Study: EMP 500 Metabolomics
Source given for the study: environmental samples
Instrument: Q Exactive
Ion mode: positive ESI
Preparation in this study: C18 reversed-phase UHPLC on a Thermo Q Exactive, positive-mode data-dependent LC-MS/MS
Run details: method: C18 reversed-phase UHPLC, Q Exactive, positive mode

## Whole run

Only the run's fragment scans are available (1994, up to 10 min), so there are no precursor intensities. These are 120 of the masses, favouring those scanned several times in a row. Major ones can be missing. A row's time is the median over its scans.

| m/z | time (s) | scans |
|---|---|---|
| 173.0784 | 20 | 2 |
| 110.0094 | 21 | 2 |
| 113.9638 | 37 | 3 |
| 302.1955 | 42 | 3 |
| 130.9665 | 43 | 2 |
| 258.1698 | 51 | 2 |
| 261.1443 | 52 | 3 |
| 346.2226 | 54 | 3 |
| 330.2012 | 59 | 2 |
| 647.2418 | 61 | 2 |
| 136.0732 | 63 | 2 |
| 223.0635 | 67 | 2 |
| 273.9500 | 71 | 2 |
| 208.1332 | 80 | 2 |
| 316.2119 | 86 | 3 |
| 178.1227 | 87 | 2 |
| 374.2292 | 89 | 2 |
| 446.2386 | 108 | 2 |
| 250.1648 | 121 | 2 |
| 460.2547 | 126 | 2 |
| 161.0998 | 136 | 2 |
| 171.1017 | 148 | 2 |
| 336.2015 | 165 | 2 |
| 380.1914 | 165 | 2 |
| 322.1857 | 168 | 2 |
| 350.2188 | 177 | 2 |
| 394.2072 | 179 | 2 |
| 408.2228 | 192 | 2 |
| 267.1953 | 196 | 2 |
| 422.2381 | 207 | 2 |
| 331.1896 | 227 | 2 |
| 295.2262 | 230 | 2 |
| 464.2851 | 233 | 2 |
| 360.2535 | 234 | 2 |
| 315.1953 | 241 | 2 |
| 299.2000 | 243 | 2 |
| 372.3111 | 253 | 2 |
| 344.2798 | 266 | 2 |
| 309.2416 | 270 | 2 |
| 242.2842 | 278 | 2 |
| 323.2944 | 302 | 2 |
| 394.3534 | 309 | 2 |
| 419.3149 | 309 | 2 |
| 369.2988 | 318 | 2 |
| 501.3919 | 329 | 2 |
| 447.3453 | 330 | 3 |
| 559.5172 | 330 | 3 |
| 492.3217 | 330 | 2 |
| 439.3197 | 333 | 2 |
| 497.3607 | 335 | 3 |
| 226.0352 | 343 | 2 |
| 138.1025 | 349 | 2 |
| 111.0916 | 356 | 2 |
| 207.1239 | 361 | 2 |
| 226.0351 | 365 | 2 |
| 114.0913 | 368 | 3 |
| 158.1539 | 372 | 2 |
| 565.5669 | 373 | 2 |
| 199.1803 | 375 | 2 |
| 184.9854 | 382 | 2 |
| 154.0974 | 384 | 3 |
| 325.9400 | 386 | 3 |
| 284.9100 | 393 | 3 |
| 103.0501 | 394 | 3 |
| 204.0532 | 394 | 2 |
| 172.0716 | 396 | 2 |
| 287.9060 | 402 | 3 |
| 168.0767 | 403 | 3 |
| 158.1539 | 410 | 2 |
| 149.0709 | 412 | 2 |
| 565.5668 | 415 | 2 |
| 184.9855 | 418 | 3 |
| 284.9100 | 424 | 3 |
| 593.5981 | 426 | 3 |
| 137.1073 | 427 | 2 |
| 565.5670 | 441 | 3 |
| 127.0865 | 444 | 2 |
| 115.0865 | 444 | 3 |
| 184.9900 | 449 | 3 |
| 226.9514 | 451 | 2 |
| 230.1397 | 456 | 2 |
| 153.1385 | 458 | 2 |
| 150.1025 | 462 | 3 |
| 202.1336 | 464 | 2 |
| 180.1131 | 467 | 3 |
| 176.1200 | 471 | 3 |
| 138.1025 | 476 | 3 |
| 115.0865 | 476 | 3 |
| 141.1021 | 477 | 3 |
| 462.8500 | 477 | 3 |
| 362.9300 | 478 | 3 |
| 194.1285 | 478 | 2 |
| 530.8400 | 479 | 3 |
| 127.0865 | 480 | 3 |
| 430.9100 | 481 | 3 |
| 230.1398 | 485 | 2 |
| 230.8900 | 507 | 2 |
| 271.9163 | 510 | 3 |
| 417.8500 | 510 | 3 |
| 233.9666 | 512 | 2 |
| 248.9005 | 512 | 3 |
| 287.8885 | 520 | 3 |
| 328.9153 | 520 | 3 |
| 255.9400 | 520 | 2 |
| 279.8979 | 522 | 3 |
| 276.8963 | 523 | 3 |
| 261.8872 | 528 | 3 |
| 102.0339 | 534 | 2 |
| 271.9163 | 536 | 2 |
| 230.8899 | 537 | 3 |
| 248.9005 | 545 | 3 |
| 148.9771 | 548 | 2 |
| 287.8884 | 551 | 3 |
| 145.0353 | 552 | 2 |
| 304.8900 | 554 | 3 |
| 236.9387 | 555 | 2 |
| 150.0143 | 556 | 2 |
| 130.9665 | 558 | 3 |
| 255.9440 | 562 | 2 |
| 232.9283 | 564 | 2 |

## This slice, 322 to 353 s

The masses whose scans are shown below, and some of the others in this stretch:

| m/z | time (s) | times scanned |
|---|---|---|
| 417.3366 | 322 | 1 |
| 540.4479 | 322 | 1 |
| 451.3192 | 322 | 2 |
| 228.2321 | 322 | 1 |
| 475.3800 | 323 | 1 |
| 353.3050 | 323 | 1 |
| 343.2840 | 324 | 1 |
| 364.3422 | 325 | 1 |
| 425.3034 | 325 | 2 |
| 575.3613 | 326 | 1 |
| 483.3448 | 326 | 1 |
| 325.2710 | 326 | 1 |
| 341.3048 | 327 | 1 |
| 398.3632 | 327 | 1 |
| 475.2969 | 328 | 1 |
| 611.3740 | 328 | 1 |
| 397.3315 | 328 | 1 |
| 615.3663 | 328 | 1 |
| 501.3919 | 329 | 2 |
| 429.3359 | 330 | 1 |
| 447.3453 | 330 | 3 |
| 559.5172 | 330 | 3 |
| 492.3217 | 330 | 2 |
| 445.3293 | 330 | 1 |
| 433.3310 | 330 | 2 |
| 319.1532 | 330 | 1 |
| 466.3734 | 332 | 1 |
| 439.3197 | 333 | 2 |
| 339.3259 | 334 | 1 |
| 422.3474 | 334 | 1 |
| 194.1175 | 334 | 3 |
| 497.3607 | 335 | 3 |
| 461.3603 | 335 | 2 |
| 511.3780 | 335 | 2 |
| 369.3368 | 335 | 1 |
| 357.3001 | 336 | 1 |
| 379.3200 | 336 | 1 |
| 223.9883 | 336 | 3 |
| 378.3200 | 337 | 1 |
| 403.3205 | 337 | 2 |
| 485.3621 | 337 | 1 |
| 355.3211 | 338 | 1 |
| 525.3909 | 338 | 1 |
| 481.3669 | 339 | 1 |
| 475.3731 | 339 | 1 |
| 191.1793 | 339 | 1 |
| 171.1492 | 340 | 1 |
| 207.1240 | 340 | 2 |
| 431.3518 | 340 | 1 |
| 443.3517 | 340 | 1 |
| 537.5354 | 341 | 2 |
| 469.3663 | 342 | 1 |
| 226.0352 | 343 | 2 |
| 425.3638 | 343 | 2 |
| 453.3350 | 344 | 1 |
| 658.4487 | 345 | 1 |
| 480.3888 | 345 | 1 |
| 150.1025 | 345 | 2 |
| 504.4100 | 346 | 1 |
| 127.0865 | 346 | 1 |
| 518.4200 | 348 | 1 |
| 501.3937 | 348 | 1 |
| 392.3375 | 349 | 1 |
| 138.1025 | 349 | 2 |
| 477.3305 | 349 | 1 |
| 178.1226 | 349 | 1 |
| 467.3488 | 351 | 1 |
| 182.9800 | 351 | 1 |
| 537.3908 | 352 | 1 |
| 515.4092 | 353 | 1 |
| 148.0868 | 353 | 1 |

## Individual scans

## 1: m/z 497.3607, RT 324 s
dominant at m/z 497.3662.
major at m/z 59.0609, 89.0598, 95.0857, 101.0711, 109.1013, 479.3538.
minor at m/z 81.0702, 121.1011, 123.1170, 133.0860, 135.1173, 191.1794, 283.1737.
Tentative composition C32H49O4+.
Peak formulas, by exact mass: 497.3662 precursor; 479.3538 C32H47O3+ (H2O lost); 191.1794 C14H23+; 135.1173 C10H15+; 123.1170 C9H15+; 121.1011 C9H13+; 109.1013 C8H13+; 95.0857 C7H11+; 81.0702 C6H9+

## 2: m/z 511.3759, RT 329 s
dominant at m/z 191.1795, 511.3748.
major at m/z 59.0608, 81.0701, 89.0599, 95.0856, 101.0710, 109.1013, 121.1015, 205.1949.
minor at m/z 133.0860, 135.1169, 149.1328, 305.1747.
Tentative formulas, best first: C28H51N2O6+ 0.42. Fragments with one fitting formula: 149.1328 C11H17+, 135.1169 C10H15+, 121.1015 C9H13+, 109.1013 C8H13+, 101.0710 C4H9N2O+, 95.0856 C7H11+, 89.0599 C4H9O2+, 81.0701 C6H9+, 59.0608 C2H7N2+.

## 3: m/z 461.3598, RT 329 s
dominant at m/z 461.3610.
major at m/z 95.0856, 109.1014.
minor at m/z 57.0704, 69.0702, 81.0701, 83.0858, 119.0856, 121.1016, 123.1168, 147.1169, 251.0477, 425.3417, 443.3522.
Composition C29H49O4+; not identified further.
Peak formulas, by exact mass: 461.3610 precursor; 443.3522 C29H47O3+ (H2O lost); 425.3417 C29H45O2+ (2 H2O lost); 147.1169 C11H15+; 123.1168 C9H15+; 121.1016 C9H13+; 119.0856 C9H11+; 109.1014 C8H13+; 95.0856 C7H11+; 83.0858 C6H11+; 81.0701 C6H9+; 69.0702 C5H9+; 57.0704 C4H9+

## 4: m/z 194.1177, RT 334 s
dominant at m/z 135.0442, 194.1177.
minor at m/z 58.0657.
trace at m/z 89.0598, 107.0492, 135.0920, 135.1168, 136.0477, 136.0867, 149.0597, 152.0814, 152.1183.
Ion C11H16NO2+, likely [M]+ of C11H16NO2; structure open.
Possible structures for C11H16NO2 [M]+ (probability): (4-carboxyphenyl)methyl-trimethylazanium, C[N+](C)(C)Cc1ccc(C(=O)O)cc1, p=0.57; (3-carboxyphenyl)methyl-trimethylazanium, C[N+](C)(C)Cc1cccc(C(=O)O)c1, p=0.06; none of these, p=0.37
Peak formulas, by exact mass: 194.1177 precursor; 135.0442 C8H7O2+ (C3H9N lost); 107.0492 C7H7O+ (C4H9NO lost); 58.0657 C3H8N+

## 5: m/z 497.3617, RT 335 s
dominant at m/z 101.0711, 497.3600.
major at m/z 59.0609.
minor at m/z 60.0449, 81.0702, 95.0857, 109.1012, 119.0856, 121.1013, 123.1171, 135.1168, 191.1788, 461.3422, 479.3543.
Tentative composition C32H49O4+.

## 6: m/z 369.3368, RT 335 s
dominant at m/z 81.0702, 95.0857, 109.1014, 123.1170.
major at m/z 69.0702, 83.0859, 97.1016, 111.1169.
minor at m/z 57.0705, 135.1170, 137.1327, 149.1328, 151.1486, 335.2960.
Composition C23H45O3+; not identified further.
Peak formulas, by exact mass: 335.2960 C22H39O2+; 151.1486 C11H19+; 149.1328 C11H17+; 137.1327 C10H17+; 135.1170 C10H15+; 123.1170 C9H15+; 111.1169 C8H15+; 109.1014 C8H13+; 97.1016 C7H13+; 95.0857 C7H11+; 83.0859 C6H11+; 81.0702 C6H9+; 69.0702 C5H9+; 57.0705 C4H9+

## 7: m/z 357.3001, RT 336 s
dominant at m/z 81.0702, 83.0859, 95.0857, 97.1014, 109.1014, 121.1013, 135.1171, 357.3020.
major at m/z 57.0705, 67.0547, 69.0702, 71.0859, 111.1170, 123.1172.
[M+H]+ of MG 18:1, C21H40O4.
Peak formulas, by exact mass: 357.3020 precursor; 135.1171 C10H15+; 123.1172 C9H15+; 121.1013 C9H13+; 111.1170 C8H15+; 109.1014 C8H13+; 97.1014 C7H13+; 95.0857 C7H11+; 83.0859 C6H11+; 81.0702 C6H9+; 71.0859 C5H11+; 69.0702 C5H9+; 67.0547 C5H7+; 57.0705 C4H9+

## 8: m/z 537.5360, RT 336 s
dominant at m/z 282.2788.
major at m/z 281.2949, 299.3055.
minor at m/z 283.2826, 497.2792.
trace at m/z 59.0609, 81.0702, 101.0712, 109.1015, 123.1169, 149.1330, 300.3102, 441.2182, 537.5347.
[M+H]+ of C34H68N2O2; a weak lead is N-[2-(hexadecanoylamino)ethyl]hexadecanamide, CCCCCCCCCCCCCCCC(=O)NCCNC(=O)CCCCCCCCCCCCCCC or something close to it.
Peak formulas, by exact mass: 537.5347 precursor; 299.3055 C18H39N2O+; 282.2788 C18H36NO+; 281.2949 C18H37N2+

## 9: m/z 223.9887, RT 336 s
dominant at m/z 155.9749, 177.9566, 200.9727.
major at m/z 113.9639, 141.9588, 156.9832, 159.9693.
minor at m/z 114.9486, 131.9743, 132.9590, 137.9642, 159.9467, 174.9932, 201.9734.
Likely inorganic or metal-containing ion.

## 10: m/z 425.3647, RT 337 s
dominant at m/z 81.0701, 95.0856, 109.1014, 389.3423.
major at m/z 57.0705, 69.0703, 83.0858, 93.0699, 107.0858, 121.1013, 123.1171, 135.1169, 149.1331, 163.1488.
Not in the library, but it fragments like MG 24:1 offset by -16.0313 = -CH4. Formula C26H48O4, [M+H]+. The link is tentative.
Peak formulas, by exact mass: 163.1488 C12H19+; 149.1331 C11H17+; 135.1169 C10H15+; 123.1171 C9H15+; 121.1013 C9H13+; 109.1014 C8H13+; 107.0858 C8H11+; 95.0856 C7H11+; 93.0699 C7H9+; 83.0858 C6H11+; 81.0701 C6H9+; 69.0703 C5H9+; 57.0705 C4H9+

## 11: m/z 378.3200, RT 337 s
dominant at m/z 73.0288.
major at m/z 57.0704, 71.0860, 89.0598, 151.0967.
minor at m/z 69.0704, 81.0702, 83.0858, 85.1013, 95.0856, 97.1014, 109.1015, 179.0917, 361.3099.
Ion C20H44NO5+, likely [M+NH4]+ of C20H40O5; structure open.
Possible structures for C20H40O5 [M+NH4]+ (probability): CCCCCCCCCCCCCOCCOCCOCCOC=O (in silico), p=0.17; none of these, p=0.83
Peak formulas, by exact mass: 179.0917 C7H15O5+; 151.0967 C6H15O4+; 109.1015 C8H13+; 97.1014 C7H13+; 95.0856 C7H11+; 85.1013 C6H13+; 83.0858 C6H11+; 81.0702 C6H9+; 73.0288 C3H5O2+; 71.0860 C5H11+; 69.0704 C5H9+; 57.0704 C4H9+

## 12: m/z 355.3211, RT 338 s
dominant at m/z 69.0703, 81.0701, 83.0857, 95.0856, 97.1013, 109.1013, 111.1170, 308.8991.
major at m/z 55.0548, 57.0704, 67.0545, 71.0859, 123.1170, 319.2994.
Level 3: related to FA 22:1, with +O (+15.9949 Da). So [M+H]+ of C22H42O3. Likely change: an extra oxygen (hydroxylated or oxidized form). Treat the relationship as a lead only.
Peak formulas, by exact mass: 319.2994 C22H39O+ (2 H2O lost); 123.1170 C9H15+; 111.1170 C8H15+; 109.1013 C8H13+; 97.1013 C7H13+; 95.0856 C7H11+; 83.0857 C6H11+; 81.0701 C6H9+; 71.0859 C5H11+; 69.0703 C5H9+; 67.0545 C5H7+; 57.0704 C4H9+; 55.0548 C4H7+

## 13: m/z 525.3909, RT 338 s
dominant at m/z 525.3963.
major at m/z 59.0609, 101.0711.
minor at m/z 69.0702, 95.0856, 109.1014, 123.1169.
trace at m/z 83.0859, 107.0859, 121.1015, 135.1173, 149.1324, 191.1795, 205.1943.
Tentative formulas, best first: C29H53N2O6+ 0.14. Fragments with one fitting formula: 149.1324 C11H17+, 135.1173 C10H15+, 123.1169 C9H15+, 121.1015 C9H13+, 109.1014 C8H13+, 107.0859 C8H11+, 101.0711 C4H9N2O+, 95.0856 C7H11+, 83.0859 C6H11+, 69.0702 C5H9+, 59.0609 C2H7N2+.

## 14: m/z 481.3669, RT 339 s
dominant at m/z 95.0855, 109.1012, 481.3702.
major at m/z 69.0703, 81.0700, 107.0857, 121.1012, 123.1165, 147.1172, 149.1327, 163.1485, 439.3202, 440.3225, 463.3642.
Composition C32H49O3+; not identified further.
Peak formulas, by exact mass: 481.3702 precursor; 439.3202 C29H43O3+ (C3H6 lost); 163.1485 C12H19+; 149.1327 C11H17+; 147.1172 C11H15+; 123.1165 C9H15+; 121.1012 C9H13+; 109.1012 C8H13+; 107.0857 C8H11+; 95.0855 C7H11+; 81.0700 C6H9+; 69.0703 C5H9+

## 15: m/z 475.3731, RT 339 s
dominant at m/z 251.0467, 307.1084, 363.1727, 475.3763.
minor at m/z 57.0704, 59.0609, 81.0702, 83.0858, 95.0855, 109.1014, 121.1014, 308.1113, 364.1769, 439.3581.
Fragments with one fitting formula: 121.1014 C9H13+, 109.1014 C8H13+, 95.0855 C7H11+, 83.0858 C6H11+, 81.0702 C6H9+, 59.0609 C2H7N2+, 57.0704 C4H9+.

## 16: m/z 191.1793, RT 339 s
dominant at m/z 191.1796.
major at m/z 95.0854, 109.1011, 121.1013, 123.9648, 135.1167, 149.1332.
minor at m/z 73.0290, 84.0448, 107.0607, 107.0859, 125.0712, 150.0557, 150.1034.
Composition C14H23+; not identified further.
Peak formulas, by exact mass: 191.1796 precursor; 149.1332 C11H17+ (C3H6 lost); 135.1167 C10H15+ (C4H8 lost); 121.1013 C9H13+ (C5H10 lost); 109.1011 C8H13+ (C6H10 lost); 107.0859 C8H11+ (C6H12 lost); 95.0854 C7H11+ (C7H12 lost)

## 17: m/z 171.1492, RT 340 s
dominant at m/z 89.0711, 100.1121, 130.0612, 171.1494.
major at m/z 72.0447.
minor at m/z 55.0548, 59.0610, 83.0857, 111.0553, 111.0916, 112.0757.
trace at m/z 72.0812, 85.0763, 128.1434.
Ion C9H19N2O+, likely [M+H]+ of C9H18N2O; structure open.
Peak formulas, by exact mass: 171.1494 precursor; 112.0757 C6H10NO+ (C3H9N lost); 111.0916 C6H11N2+ (C3H8O lost); 100.1121 C6H14N+ (C3H5NO lost); 89.0711 C3H9N2O+ (C6H10 lost); 83.0857 C6H11+ (C3H8N2O lost); 72.0447 C3H6NO+ (C6H13N lost); 59.0610 C2H7N2+; 55.0548 C4H7+

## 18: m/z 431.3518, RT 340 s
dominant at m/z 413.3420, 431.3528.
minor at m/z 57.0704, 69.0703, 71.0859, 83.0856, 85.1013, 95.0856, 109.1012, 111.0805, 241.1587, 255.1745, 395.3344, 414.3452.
Ion C28H47O3+, likely [M+H]+ of C28H46O3; structure open.
Peak formulas, by exact mass: 431.3528 precursor; 413.3420 C28H45O2+ (H2O lost); 111.0805 C7H11O+; 109.1012 C8H13+; 95.0856 C7H11+; 85.1013 C6H13+; 83.0856 C6H11+; 71.0859 C5H11+; 69.0703 C5H9+; 57.0704 C4H9+

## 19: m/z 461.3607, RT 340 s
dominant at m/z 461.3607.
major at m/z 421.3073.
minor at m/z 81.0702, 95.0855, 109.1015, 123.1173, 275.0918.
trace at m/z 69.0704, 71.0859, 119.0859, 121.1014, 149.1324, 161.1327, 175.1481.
Tentative composition C29H49O4+. This ion alone may not settle the call.
Peak formulas, by exact mass: 461.3607 precursor; 175.1481 C13H19+; 161.1327 C12H17+; 149.1324 C11H17+; 123.1173 C9H15+; 121.1014 C9H13+; 119.0859 C9H11+; 109.1015 C8H13+; 95.0855 C7H11+; 81.0702 C6H9+; 71.0859 C5H11+; 69.0704 C5H9+

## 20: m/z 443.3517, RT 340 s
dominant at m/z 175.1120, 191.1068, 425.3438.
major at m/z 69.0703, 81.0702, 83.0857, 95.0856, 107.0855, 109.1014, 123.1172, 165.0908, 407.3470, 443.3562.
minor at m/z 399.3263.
Composition C29H47O3+; not identified further.
Peak formulas, by exact mass: 443.3562 precursor; 425.3438 C29H45O2+ (H2O lost); 399.3263 C27H43O2+ (C2H4O lost); 191.1068 C12H15O2+; 175.1120 C12H15O+; 165.0908 C10H13O2+; 123.1172 C9H15+; 109.1014 C8H13+; 107.0855 C8H11+; 95.0856 C7H11+; 83.0857 C6H11+; 81.0702 C6H9+; 69.0703 C5H9+

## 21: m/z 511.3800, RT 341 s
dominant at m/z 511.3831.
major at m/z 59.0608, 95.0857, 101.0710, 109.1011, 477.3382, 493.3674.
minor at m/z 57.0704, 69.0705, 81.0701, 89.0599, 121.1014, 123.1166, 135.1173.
Fragments with one fitting formula: 135.1173 C10H15+, 123.1166 C9H15+, 121.1014 C9H13+, 109.1011 C8H13+, 101.0710 C4H9N2O+, 95.0857 C7H11+, 89.0599 C4H9O2+, 81.0701 C6H9+, 69.0705 C5H9+, 59.0608 C2H7N2+, 57.0704 C4H9+.

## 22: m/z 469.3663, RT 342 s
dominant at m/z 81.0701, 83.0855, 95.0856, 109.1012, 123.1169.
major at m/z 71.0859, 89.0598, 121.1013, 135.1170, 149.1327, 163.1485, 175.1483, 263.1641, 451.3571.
Composition C31H49O3+; not identified further.
Peak formulas, by exact mass: 451.3571 C31H47O2+ (H2O lost); 263.1641 C16H23O3+; 175.1483 C13H19+; 163.1485 C12H19+; 149.1327 C11H17+; 135.1170 C10H15+; 123.1169 C9H15+; 121.1013 C9H13+; 109.1012 C8H13+; 95.0856 C7H11+; 83.0855 C6H11+; 81.0701 C6H9+; 71.0859 C5H11+

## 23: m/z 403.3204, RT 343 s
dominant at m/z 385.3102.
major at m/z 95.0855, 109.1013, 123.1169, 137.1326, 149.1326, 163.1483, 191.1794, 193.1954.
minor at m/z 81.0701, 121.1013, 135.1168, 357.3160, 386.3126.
Composition C26H43O3+; not identified further.
Peak formulas, by exact mass: 385.3102 C26H41O2+ (H2O lost); 357.3160 C25H41O+ (CH2O2 lost); 193.1954 C14H25+; 191.1794 C14H23+; 163.1483 C12H19+; 149.1326 C11H17+; 137.1326 C10H17+; 135.1168 C10H15+; 123.1169 C9H15+; 121.1013 C9H13+; 109.1013 C8H13+; 95.0855 C7H11+; 81.0701 C6H9+

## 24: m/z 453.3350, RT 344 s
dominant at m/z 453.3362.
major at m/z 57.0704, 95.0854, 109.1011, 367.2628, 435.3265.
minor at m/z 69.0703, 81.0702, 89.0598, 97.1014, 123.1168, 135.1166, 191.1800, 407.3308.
Elutes with scan 18, and the two masses fit one molecule, C28H46O3, as [M+H]+ there and [M+Na]+ here. The ion is then C28H46NaO3+.
Peak formulas, by exact mass: 453.3362 precursor; 435.3265 C28H44NaO2+ (H2O lost); 407.3308 C27H44NaO+ (CH2O2 lost); 191.1800 C14H23+; 135.1166 C10H15+; 123.1168 C9H15+; 109.1011 C8H13+; 97.1014 C7H13+; 95.0854 C7H11+; 81.0702 C6H9+; 69.0703 C5H9+; 57.0704 C4H9+

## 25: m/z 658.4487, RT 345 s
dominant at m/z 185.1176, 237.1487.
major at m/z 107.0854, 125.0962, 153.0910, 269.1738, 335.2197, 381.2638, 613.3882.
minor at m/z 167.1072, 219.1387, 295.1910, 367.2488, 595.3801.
Ion C35H64NO10+, likely [M+NH4]+ of C35H60O10; structure open.
Peak formulas, by exact mass: 381.2638 C22H37O5+; 367.2488 C21H35O5+; 295.1910 C17H27O4+; 269.1738 C15H25O4+; 237.1487 C14H21O3+; 219.1387 C14H19O2+; 185.1176 C10H17O3+; 167.1072 C10H15O2+; 153.0910 C9H13O2+; 125.0962 C8H13O+; 107.0854 C8H11+

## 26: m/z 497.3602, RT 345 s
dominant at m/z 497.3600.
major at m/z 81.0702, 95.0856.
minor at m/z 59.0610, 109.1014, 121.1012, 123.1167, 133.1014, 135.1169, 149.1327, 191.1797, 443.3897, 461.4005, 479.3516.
Tentative composition C32H49O4+. A better scan would help confirm this.
Peak formulas, by exact mass: 497.3600 precursor; 479.3516 C32H47O3+ (H2O lost); 191.1797 C14H23+; 149.1327 C11H17+; 135.1169 C10H15+; 133.1014 C10H13+; 123.1167 C9H15+; 121.1012 C9H13+; 109.1014 C8H13+; 95.0856 C7H11+; 81.0702 C6H9+

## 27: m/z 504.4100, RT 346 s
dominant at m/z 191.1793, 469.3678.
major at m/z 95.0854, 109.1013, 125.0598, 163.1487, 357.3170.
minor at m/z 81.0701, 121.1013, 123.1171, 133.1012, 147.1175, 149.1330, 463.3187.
Fragments with one fitting formula: 163.1487 C12H19+, 149.1330 C11H17+, 147.1175 C11H15+, 133.1012 C10H13+, 123.1171 C9H15+, 121.1013 C9H13+, 109.1013 C8H13+, 95.0854 C7H11+, 81.0701 C6H9+.

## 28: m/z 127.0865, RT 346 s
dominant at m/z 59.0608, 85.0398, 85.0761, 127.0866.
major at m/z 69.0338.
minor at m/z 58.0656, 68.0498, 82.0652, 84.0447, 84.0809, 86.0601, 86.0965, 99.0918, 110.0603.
Ion C6H11N2O+, likely [M+H]+ of C6H10N2O; structure open.
Possible structures for C6H10N2O [M+H]+ (probability): 2,4-dimethyl-4,5-dihydro-1H-pyrimidin-6-one, CC1=NC(C)CC(=O)N1, p=0.27; 2-methyl-1,4,5,6-tetrahydro-1,3-diazepin-7-one, CC1=NCCCC(=O)N1, p=0.06; none of these, p=0.67
Peak formulas, by exact mass: 127.0866 precursor; 110.0603 C6H8NO+ (NH3 lost); 99.0918 C5H11N2+ (CO lost); 86.0601 C4H8NO+ (C2H3N lost); 85.0761 C4H9N2+ (C2H2O lost); 85.0398 C3H5N2O+ (C3H6 lost); 84.0809 C5H10N+ (HNCO lost); 84.0447 C4H6NO+ (C2H5N lost); 82.0652 C5H8N+ (CH3NO lost); 69.0338 C4H5O+ (C2H6N2 lost); 68.0498 C4H6N+ (C2H5NO lost); 59.0608 C2H7N2+ (C4H4O lost); 58.0656 C3H8N+ (C3H3NO lost)

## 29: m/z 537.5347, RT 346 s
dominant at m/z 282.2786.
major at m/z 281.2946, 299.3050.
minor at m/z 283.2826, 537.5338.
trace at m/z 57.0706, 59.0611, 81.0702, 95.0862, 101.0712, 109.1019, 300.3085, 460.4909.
[M+H]+ of C34H68N2O2; a weak lead is N-[2-(hexadecanoylamino)ethyl]hexadecanamide, CCCCCCCCCCCCCCCC(=O)NCCNC(=O)CCCCCCCCCCCCCCC or something close to it.
Peak formulas, by exact mass: 537.5338 precursor; 299.3050 C18H39N2O+; 282.2786 C18H36NO+; 281.2946 C18H37N2+

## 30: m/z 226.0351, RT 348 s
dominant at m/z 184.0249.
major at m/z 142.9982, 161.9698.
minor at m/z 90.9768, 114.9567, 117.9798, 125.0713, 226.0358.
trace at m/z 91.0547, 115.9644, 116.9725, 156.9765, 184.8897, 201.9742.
Likely inorganic or metal-containing ion. A better scan would help confirm this.

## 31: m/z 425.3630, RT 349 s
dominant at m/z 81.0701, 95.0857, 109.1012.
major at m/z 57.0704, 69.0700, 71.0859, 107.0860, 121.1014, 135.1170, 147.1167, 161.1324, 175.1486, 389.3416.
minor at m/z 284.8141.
Ion C26H49O4+, likely [M+H]+ of C26H48O4; structure open. Class: Fatty Acyls.
Peak formulas, by exact mass: 389.3416 C26H45O2+ (2 H2O lost); 175.1486 C13H19+; 161.1324 C12H17+; 147.1167 C11H15+; 135.1170 C10H15+; 121.1014 C9H13+; 109.1012 C8H13+; 107.0860 C8H11+; 95.0857 C7H11+; 81.0701 C6H9+; 71.0859 C5H11+; 69.0700 C5H9+; 57.0704 C4H9+

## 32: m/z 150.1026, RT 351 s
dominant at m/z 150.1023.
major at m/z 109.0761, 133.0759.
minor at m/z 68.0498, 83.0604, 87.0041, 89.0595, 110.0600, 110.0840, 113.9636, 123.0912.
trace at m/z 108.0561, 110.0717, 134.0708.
Composition C8H12N3+; not identified further.
Peak formulas, by exact mass: 150.1023 precursor; 134.0708 C7H8N3+ (CH4 lost); 133.0759 C8H9N2+ (NH3 lost); 123.0912 C7H11N2+ (HCN lost); 110.0717 C5H8N3+ (C3H4 lost); 109.0761 C6H9N2+ (C2H3N lost); 108.0561 C5H6N3+ (C3H6 lost); 83.0604 C4H7N2+ (C4H5N lost); 68.0498 C4H6N+ (C4H6N2 lost)

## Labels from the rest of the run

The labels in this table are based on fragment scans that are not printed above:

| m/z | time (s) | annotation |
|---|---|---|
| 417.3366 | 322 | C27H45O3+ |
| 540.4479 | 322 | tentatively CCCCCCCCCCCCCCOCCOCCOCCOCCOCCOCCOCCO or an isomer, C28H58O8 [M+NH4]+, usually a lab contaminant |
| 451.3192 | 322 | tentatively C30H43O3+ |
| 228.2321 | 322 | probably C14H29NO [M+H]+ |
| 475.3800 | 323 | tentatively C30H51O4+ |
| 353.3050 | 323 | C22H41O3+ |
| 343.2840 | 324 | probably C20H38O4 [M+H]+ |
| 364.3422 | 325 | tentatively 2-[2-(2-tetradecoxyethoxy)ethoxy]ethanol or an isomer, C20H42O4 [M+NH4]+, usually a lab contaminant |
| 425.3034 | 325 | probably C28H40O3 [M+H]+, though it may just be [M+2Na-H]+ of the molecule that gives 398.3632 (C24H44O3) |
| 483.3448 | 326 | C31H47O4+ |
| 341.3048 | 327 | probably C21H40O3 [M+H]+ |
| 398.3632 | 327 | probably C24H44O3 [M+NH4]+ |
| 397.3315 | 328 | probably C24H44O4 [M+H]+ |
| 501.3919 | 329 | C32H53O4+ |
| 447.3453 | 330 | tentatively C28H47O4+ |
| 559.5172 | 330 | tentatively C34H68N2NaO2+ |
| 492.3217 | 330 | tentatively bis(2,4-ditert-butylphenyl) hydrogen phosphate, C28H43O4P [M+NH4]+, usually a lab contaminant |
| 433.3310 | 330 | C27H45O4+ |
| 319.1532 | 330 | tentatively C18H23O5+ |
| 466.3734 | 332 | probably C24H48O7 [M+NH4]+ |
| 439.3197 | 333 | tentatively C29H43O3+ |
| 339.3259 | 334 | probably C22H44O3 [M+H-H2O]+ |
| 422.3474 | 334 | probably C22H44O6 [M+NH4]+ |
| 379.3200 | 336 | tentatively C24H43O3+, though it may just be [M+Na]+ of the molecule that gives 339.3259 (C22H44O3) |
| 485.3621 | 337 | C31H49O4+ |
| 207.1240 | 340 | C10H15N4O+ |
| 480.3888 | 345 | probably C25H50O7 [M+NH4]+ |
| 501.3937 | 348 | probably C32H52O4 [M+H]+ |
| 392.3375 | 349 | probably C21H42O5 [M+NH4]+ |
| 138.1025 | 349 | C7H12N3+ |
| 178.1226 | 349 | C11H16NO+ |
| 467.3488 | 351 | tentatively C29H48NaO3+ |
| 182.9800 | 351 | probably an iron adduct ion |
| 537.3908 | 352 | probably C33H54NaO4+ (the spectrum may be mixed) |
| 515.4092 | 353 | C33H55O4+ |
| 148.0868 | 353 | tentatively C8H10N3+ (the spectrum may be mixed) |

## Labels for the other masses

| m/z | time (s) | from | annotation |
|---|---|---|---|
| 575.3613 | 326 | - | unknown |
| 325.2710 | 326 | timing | probably [M+H-H2O]+ of the molecule that gives 343.2840 (C20H38O4) |
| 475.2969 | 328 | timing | probably [M+H]+ of the molecule that gives 492.3217 (C28H43O4P), usually a lab contaminant |
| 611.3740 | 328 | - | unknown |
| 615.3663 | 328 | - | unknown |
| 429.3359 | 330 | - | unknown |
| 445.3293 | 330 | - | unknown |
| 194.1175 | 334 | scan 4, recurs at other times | probably C11H16NO2 [M]+ (perhaps background, or a peak's tail) |
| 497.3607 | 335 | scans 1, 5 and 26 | tentatively C32H49O4+ |
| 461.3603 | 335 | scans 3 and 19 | C29H49O4+ |
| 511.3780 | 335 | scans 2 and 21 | unknown |
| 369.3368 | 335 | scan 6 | C23H45O3+ |
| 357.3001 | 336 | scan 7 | MG 18:1, C21H40O4 [M+H]+ |
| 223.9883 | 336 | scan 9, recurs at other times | probably an inorganic or metal-containing ion (perhaps background, or a peak's tail) |
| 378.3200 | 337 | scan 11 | probably C20H40O5 [M+NH4]+ |
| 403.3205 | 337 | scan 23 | C26H43O3+ |
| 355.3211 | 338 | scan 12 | probably C22H42O3 [M+H]+ |
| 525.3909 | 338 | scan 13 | unknown |
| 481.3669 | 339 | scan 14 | C32H49O3+ |
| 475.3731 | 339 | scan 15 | unknown |
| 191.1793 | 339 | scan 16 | C14H23+ |
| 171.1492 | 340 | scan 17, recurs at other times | probably C9H18N2O [M+H]+ (perhaps background, or a peak's tail) |
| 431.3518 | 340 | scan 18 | probably C28H46O3 [M+H]+ |
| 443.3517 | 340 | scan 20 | C29H47O3+ |
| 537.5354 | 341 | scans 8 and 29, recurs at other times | tentatively N-[2-(hexadecanoylamino)ethyl]hexadecanamide or an isomer, C34H68N2O2 [M+H]+, usually a lab contaminant (perhaps background, or a peak's tail) |
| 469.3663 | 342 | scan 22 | C31H49O3+ |
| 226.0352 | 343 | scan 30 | probably an inorganic or metal-containing ion |
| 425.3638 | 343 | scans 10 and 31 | probably C26H48O4 [M+H]+ |
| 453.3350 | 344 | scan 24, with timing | probably [M+Na]+ of the molecule that gives 431.3518 (C28H46O3) |
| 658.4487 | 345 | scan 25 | probably C35H60O10 [M+NH4]+ |
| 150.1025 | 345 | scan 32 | C8H12N3+ |
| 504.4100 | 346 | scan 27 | unknown |
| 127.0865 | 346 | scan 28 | probably C6H10N2O [M+H]+ |
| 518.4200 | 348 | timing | probably [M+NH4]+ of the molecule that gives 501.3937 (C32H52O4) |
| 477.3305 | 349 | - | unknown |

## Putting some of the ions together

- At 324 s, 2 masses probably come from one molecule, C20H38O4: 343.2840 [M+H]+ and 325.2710 [M+H-H2O]+.
- At 330 s, 2 masses probably come from one molecule, tentatively bis(2,4-ditert-butylphenyl) hydrogen phosphate (C28H43O4P), usually a lab contaminant: 492.3217 [M+NH4]+ and 475.2969 [M+H]+.
- At 340 s, 2 masses probably come from one molecule, C28H46O3: 431.3518 [M+H]+ and 453.3350 [M+Na]+.
- At 348 s, 2 masses probably come from one molecule, C32H52O4: 501.3937 [M+H]+ and 518.4200 [M+NH4]+.